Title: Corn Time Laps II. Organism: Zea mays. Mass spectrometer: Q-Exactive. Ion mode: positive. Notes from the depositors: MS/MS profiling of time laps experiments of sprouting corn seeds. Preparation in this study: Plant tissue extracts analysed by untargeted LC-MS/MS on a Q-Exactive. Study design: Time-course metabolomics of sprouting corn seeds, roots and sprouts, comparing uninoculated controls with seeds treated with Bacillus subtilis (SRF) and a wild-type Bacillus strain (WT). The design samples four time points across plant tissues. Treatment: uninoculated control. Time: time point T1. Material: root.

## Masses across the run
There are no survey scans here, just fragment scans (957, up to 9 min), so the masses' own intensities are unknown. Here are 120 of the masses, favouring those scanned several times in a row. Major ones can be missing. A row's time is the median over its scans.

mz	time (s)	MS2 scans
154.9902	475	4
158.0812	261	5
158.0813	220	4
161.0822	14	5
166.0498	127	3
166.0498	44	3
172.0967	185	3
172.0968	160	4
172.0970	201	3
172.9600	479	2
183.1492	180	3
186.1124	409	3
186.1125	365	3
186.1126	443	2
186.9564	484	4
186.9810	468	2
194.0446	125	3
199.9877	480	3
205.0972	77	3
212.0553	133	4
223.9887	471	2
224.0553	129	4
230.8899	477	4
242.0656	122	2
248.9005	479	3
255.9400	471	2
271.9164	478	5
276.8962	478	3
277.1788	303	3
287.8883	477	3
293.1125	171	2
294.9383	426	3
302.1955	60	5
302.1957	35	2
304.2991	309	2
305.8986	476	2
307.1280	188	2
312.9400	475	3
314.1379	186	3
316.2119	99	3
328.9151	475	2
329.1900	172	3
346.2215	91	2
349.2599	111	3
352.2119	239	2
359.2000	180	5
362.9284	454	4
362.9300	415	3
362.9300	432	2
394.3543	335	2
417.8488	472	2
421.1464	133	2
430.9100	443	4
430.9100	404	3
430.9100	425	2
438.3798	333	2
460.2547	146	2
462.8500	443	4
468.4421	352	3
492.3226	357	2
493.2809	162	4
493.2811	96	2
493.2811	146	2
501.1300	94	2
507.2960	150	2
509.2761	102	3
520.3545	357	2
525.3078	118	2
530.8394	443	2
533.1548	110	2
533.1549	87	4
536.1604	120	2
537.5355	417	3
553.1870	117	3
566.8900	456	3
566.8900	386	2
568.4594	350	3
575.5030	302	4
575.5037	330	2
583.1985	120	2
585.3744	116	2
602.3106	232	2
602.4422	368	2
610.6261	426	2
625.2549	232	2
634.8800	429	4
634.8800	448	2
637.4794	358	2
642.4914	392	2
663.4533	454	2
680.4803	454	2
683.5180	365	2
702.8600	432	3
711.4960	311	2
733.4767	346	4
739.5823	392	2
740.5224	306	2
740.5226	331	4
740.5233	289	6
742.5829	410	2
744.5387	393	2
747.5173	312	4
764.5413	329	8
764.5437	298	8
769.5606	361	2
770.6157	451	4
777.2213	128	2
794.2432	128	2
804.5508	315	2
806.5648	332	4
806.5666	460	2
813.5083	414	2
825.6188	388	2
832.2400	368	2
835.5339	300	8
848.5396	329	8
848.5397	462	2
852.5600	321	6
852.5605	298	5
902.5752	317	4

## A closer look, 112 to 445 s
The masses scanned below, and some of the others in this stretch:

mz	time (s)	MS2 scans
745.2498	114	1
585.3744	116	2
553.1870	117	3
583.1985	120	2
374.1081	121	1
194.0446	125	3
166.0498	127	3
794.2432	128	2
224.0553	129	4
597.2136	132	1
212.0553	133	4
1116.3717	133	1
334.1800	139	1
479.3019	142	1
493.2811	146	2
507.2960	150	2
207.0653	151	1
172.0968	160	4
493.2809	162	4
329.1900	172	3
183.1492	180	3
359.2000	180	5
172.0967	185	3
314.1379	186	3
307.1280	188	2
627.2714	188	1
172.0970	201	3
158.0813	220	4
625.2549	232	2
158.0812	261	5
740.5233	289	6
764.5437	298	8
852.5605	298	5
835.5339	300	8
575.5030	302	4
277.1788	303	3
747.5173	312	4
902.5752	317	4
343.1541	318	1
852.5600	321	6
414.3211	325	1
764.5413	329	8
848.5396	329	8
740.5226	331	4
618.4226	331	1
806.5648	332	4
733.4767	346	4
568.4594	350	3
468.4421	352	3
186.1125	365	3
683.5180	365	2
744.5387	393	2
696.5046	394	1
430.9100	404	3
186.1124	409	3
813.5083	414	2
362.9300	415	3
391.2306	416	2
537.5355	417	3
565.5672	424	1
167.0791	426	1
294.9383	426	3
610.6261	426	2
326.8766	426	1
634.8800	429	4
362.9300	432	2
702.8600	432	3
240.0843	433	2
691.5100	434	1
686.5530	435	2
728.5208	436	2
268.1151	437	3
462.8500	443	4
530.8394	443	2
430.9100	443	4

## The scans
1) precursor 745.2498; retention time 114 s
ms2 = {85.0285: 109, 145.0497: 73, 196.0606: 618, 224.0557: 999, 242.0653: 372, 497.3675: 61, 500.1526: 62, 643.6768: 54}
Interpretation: Fragments: 224.0557 C10H10NO5+, 196.0606 C9H10NO4+. C28H45N2O21+; most likely C28H41NO21 as [M+NH4]+. No structure assigned.

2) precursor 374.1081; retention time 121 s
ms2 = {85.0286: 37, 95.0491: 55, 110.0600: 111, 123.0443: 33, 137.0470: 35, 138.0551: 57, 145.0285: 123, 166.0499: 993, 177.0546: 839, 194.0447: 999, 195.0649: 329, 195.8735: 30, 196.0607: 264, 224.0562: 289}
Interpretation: Peaks explained: 194.0447 C9H8NO4+, 166.0499 C8H8NO3+. Ion formula C15H20NO10+; adduct and structure open.

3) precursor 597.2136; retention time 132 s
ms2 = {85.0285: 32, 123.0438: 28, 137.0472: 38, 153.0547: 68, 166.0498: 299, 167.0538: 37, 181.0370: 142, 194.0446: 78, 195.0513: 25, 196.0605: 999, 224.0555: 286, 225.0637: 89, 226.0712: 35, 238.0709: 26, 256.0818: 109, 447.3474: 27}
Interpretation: Peaks explained: 256.0818 C11H14NO6+, 224.0555 C10H10NO5+, 196.0605 C9H10NO4+, 166.0498 C8H8NO3+. C23H37N2O16+; most likely C23H33NO16 as [M+NH4]+. No structure assigned.

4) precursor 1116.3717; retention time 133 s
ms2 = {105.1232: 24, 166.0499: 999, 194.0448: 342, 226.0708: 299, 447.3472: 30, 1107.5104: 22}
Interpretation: C44H66N3O30+; most likely C22H31NO15 as [2M+NH4]+. No structure assigned. Class: Benzoxazines. This ion alone may not settle the call.

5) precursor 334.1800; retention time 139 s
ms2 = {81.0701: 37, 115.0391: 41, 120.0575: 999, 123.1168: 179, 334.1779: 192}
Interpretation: Ion C22H24NO2+; neutral C22H23NO2, RDBE 12; structure open.

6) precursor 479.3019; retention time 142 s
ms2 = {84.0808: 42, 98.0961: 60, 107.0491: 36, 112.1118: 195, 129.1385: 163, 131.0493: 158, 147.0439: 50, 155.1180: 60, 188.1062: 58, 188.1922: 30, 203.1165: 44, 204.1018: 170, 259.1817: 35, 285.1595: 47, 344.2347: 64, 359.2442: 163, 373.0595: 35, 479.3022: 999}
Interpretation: Assigned product ions: 359.2442 C20H31N4O2+, 204.1018 C12H14NO2+, 131.0493 C9H7O+, 129.1385 C7H17N2+, 112.1118 C7H14N+, 98.0961 C6H12N+. C28H39N4O3+; most likely C28H38N4O3 as [M+H]+. No structure assigned.
Ranked candidates for C28H38N4O3 [M+H]+:
- COc1cc2c(NC3CCN(C)CC3)cc(-c3ccc(C)o3)nc2cc1OCCCN1CCCC1 0.36
- O=C1CC(c2cccc(O)c2)NCCCNCCCCN(C(=O)C=Cc2ccccc2)CCCN1 (in silico) 0.04
- Cc1ccc(-c2cc(NCC3CCN(C)CC3)c3cc(O)c(OCCCN4CCCC4)cc3n2)o1 0.03
- other 0.57

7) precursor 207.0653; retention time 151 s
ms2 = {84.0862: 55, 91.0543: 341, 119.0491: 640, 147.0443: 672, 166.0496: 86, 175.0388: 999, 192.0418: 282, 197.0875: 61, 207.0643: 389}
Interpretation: [M+H-H2O]+ of Sinapic acid (C11H12O5); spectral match. COc1cc(C=CC(=O)O)cc(OC)c1O. Compound class: Phenylpropanoids and polyketides / Cinnamic acids and derivatives.

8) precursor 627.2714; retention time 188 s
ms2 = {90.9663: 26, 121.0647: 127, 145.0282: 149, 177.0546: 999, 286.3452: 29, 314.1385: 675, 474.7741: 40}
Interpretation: Assigned product ions: 314.1385 C18H20NO4+, 177.0546 C10H9O3+. Ion formula C36H39N2O8+; adduct and structure open. Class: Phenols.

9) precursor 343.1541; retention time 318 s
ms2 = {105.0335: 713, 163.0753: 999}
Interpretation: Fragment formulas: 163.0753 C10H11O2+, 105.0335 C7H5O+. Ion formula C20H23O5+; adduct and structure open. Class: Benzene and substituted derivatives.

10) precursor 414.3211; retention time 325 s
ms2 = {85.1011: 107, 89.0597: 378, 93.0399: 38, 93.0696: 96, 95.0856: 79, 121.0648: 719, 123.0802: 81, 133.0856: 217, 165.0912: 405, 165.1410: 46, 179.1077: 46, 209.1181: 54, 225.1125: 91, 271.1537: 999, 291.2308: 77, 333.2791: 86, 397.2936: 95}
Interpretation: Fragment formulas: 271.1537 C14H23O5+, 121.0648 C8H9O+. Ion formula C23H44NO5+; adduct and structure open.

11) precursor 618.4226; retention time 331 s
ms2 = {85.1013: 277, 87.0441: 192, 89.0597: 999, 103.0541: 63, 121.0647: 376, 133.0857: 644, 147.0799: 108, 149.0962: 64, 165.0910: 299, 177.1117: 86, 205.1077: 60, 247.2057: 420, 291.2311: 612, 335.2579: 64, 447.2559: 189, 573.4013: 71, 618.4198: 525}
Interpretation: Assigned ions: 291.2311 C19H31O2+, 247.2057 C17H27O+, 133.0857 C6H13O3+, 89.0597 C4H9O2+. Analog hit: Nonoxynol-9 | CCCCCCCCCc1ccc(OCCOCCOCCOCCOCCOCCOCCOCCOCCO)cc1 | [M+NH4]+ | delta -16.0313 | -CH4. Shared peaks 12, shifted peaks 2. Likely C32H56O10, observed as [M+NH4]+. The scaffold is a hypothesis.

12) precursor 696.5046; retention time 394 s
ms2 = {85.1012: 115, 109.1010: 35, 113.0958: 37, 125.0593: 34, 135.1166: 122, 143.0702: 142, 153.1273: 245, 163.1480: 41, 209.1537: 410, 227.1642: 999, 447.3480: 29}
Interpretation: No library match. Ranked ion formulas (unconfirmed): C39H70NO9+, score 0.85. If right, neutral C39H69NO9, [M+H]+. Assuming C39H70NO9+: assigned product ions: 227.1642 C13H23O3+, 209.1537 C13H21O2+, 153.1273 C10H17O+, 143.0702 C7H11O3+, 135.1166 C10H15+, 85.1012 C6H13+.

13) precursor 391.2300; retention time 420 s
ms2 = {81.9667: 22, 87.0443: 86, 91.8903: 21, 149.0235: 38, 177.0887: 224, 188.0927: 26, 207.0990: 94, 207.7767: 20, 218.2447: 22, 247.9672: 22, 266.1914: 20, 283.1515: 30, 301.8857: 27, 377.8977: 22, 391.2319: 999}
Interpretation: Fragments: 207.0990 C8H11N6O+, 177.0887 C7H9N6+, 87.0443 C4H7O2+. C15H31N6O6+; most likely C15H30N6O6 as [M+H]+. No structure assigned. Class: Organonitrogen compounds.

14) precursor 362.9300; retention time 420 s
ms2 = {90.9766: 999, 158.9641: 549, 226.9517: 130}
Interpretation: Likely salt cluster ion.

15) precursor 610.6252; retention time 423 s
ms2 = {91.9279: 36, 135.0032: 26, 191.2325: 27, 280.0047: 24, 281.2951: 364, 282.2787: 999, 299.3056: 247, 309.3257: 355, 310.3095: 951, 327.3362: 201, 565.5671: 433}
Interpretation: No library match. Ranked ion formulas (unconfirmed): C38H80N3O2+, score 0.55. If right, neutral C38H79N3O2, [M+H]+. Assuming C38H80N3O2+: assigned product ions: 565.5671 C36H73N2O2+, 310.3095 C20H40NO+, 282.2787 C18H36NO+, 281.2951 C18H37N2+. Precursor loses C2H7N to 565.5671.

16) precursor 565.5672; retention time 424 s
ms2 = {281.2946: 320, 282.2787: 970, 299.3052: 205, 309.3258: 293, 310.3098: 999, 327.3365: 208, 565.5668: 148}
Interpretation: Assigned product ions: 310.3098 C20H40NO+, 282.2787 C18H36NO+, 281.2946 C18H37N2+. [M+H]+ of C36H72N2O2; probably N-[2-(hexadecanoylamino)ethyl]octadecanamide, CCCCCCCCCCCCCCCCCC(=O)NCCNC(=O)CCCCCCCCCCCCCCC or a near isomer. Class: Fatty Acyls.

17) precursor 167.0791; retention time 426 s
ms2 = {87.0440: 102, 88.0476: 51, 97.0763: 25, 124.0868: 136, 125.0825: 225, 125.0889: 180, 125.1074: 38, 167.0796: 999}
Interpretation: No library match. No formula scored well. Small ions: 125.0825 C5H9N4+, 97.0763 C5H9N2+, 87.0440 C4H7O2+.

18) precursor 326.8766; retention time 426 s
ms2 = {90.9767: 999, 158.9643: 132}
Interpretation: Reads as salt cluster ion (C2H4O4Cl2F3Na3K+). This scan alone may not settle the call.

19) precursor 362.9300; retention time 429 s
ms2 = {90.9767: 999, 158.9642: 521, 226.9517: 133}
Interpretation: Likely salt cluster ion.

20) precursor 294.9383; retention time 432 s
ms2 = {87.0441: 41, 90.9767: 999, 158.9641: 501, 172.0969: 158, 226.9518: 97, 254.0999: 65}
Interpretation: Likely salt cluster ion.

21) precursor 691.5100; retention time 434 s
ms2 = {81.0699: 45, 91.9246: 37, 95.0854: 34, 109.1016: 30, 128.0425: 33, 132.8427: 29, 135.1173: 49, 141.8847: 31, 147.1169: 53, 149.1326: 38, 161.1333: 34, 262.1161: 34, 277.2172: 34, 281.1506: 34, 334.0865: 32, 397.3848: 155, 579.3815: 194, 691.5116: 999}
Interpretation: Best ion formula, uncertain: C37H73NO8P+. What was isolated is the M+1 isotope of that ion.

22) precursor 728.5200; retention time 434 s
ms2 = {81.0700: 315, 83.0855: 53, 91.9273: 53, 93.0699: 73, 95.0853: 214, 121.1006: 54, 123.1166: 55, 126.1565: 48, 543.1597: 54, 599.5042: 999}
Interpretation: Tentatively CCCCCC=CCC=CCCCCCCCC(=O)OCC(COP(=O)(O)OC)OC(=O)CCCCCCCC=CCC=CCCCCC or a related isomer (C40H71O8P, [M+NH4]+). This scan alone may not settle the call.

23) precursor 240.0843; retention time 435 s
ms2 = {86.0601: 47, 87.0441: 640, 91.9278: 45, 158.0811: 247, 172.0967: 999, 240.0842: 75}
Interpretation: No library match. Ranked ion formulas (unconfirmed): C9H15NNaO5+, score 0.20. Small ions: 172.0967 C8H14NO3+, 158.0811 C7H12NO3+, 87.0441 C4H7O2+.

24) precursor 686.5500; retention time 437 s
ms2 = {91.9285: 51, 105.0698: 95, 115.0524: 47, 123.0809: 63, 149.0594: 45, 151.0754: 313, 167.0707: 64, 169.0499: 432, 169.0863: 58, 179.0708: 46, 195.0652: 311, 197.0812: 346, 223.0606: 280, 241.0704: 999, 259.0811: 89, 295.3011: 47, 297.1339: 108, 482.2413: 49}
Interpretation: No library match. No formula scored well. Small ions: 169.0863 C9H13O3+, 167.0707 C9H11O3+, 123.0809 C8H11O+, 105.0698 C8H9+.

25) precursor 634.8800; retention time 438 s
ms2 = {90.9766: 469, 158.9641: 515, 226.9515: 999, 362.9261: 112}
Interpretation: Likely salt cluster ion.

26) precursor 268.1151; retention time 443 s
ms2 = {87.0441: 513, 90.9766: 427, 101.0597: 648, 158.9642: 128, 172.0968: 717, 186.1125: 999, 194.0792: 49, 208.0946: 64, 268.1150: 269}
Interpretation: C11H19NNaO5+; most likely C11H19NO5 as [M+Na]+. No structure assigned. Class: Carboxylic acids and derivatives. This ion alone may not settle the call.

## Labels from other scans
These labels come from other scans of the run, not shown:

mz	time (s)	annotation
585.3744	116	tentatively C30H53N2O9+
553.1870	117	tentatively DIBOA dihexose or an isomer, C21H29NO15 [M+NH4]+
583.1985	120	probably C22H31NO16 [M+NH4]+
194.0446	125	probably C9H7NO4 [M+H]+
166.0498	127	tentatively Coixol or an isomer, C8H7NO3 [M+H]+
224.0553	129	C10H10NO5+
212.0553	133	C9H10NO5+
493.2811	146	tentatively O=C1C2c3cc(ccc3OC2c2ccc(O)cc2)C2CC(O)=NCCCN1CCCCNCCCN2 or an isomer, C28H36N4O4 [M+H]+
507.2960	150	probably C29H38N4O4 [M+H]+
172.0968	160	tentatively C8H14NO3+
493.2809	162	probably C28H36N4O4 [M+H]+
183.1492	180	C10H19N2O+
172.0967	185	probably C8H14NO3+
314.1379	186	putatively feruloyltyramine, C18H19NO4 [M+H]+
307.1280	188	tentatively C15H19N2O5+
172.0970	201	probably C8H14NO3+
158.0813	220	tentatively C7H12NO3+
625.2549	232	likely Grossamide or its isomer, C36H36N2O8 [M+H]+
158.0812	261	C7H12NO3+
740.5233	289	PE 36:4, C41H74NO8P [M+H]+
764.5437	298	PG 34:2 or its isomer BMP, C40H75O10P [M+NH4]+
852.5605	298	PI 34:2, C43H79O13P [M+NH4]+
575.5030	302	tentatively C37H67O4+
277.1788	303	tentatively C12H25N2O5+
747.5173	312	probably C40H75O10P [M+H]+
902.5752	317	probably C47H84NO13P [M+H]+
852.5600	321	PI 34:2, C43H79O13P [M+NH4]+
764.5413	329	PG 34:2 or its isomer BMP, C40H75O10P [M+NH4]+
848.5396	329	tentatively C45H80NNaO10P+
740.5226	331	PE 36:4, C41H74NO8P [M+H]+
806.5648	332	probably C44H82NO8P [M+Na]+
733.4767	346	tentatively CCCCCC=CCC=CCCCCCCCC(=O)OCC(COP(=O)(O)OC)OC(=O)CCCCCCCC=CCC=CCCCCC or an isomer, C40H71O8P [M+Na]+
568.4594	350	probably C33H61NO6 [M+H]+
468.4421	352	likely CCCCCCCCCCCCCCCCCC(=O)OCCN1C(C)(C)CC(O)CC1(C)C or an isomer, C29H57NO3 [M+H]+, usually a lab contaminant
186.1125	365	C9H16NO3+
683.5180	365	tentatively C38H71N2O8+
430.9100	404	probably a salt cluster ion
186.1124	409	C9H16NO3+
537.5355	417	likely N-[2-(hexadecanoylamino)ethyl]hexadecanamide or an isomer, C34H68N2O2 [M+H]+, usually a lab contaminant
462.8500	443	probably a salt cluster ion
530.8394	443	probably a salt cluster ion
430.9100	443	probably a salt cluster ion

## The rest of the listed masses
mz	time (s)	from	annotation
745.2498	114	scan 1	probably C28H41NO21 [M+NH4]+
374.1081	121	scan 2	C15H20NO10+
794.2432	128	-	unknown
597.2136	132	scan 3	probably C23H33NO16 [M+NH4]+
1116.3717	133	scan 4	probably C22H31NO15 [2M+NH4]+
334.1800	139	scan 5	C22H24NO2+
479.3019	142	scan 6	probably C28H38N4O3 [M+H]+
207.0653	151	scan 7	putatively Sinapic acid, C11H12O5 [M+H-H2O]+
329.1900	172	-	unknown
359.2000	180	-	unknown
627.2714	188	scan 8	C36H39N2O8+
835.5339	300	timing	probably [M+H]+ of the molecule that gives 852.5605 (PI 34:2)
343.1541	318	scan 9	C20H23O5+
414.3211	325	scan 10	C23H44NO5+
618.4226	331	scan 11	probably C32H56O10 [M+NH4]+
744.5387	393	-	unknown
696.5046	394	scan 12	unknown
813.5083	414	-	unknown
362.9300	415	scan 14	probably a salt cluster ion
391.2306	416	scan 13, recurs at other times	probably C15H30N6O6 [M+H]+ (perhaps background, or a peak's tail)
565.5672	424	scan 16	likely N-[2-(hexadecanoylamino)ethyl]octadecanamide or an isomer, C36H72N2O2 [M+H]+, usually a lab contaminant
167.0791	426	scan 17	unknown
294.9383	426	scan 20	probably a salt cluster ion
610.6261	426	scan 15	unknown
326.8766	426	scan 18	probably a salt cluster ion
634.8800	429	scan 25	probably a salt cluster ion
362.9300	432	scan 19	probably a salt cluster ion
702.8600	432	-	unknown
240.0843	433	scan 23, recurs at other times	unknown (perhaps background, or a peak's tail)
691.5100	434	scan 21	perhaps an isotope peak of C37H73NO8P+
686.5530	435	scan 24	unknown
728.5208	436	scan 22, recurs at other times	tentatively CCCCCC=CCC=CCCCCCCCC(=O)OCC(COP(=O)(O)OC)OC(=O)CCCCCCCC=CCC=CCCCCC or an isomer, C40H71O8P [M+NH4]+ (perhaps background, or a peak's tail)
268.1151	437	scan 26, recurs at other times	probably C11H19NO5 [M+Na]+ (perhaps background, or a peak's tail)

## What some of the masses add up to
- At 298 s, 2 masses probably come from one molecule, PI 34:2 (C43H79O13P): 852.5605 [M+NH4]+ and 835.5339 [M+H]+.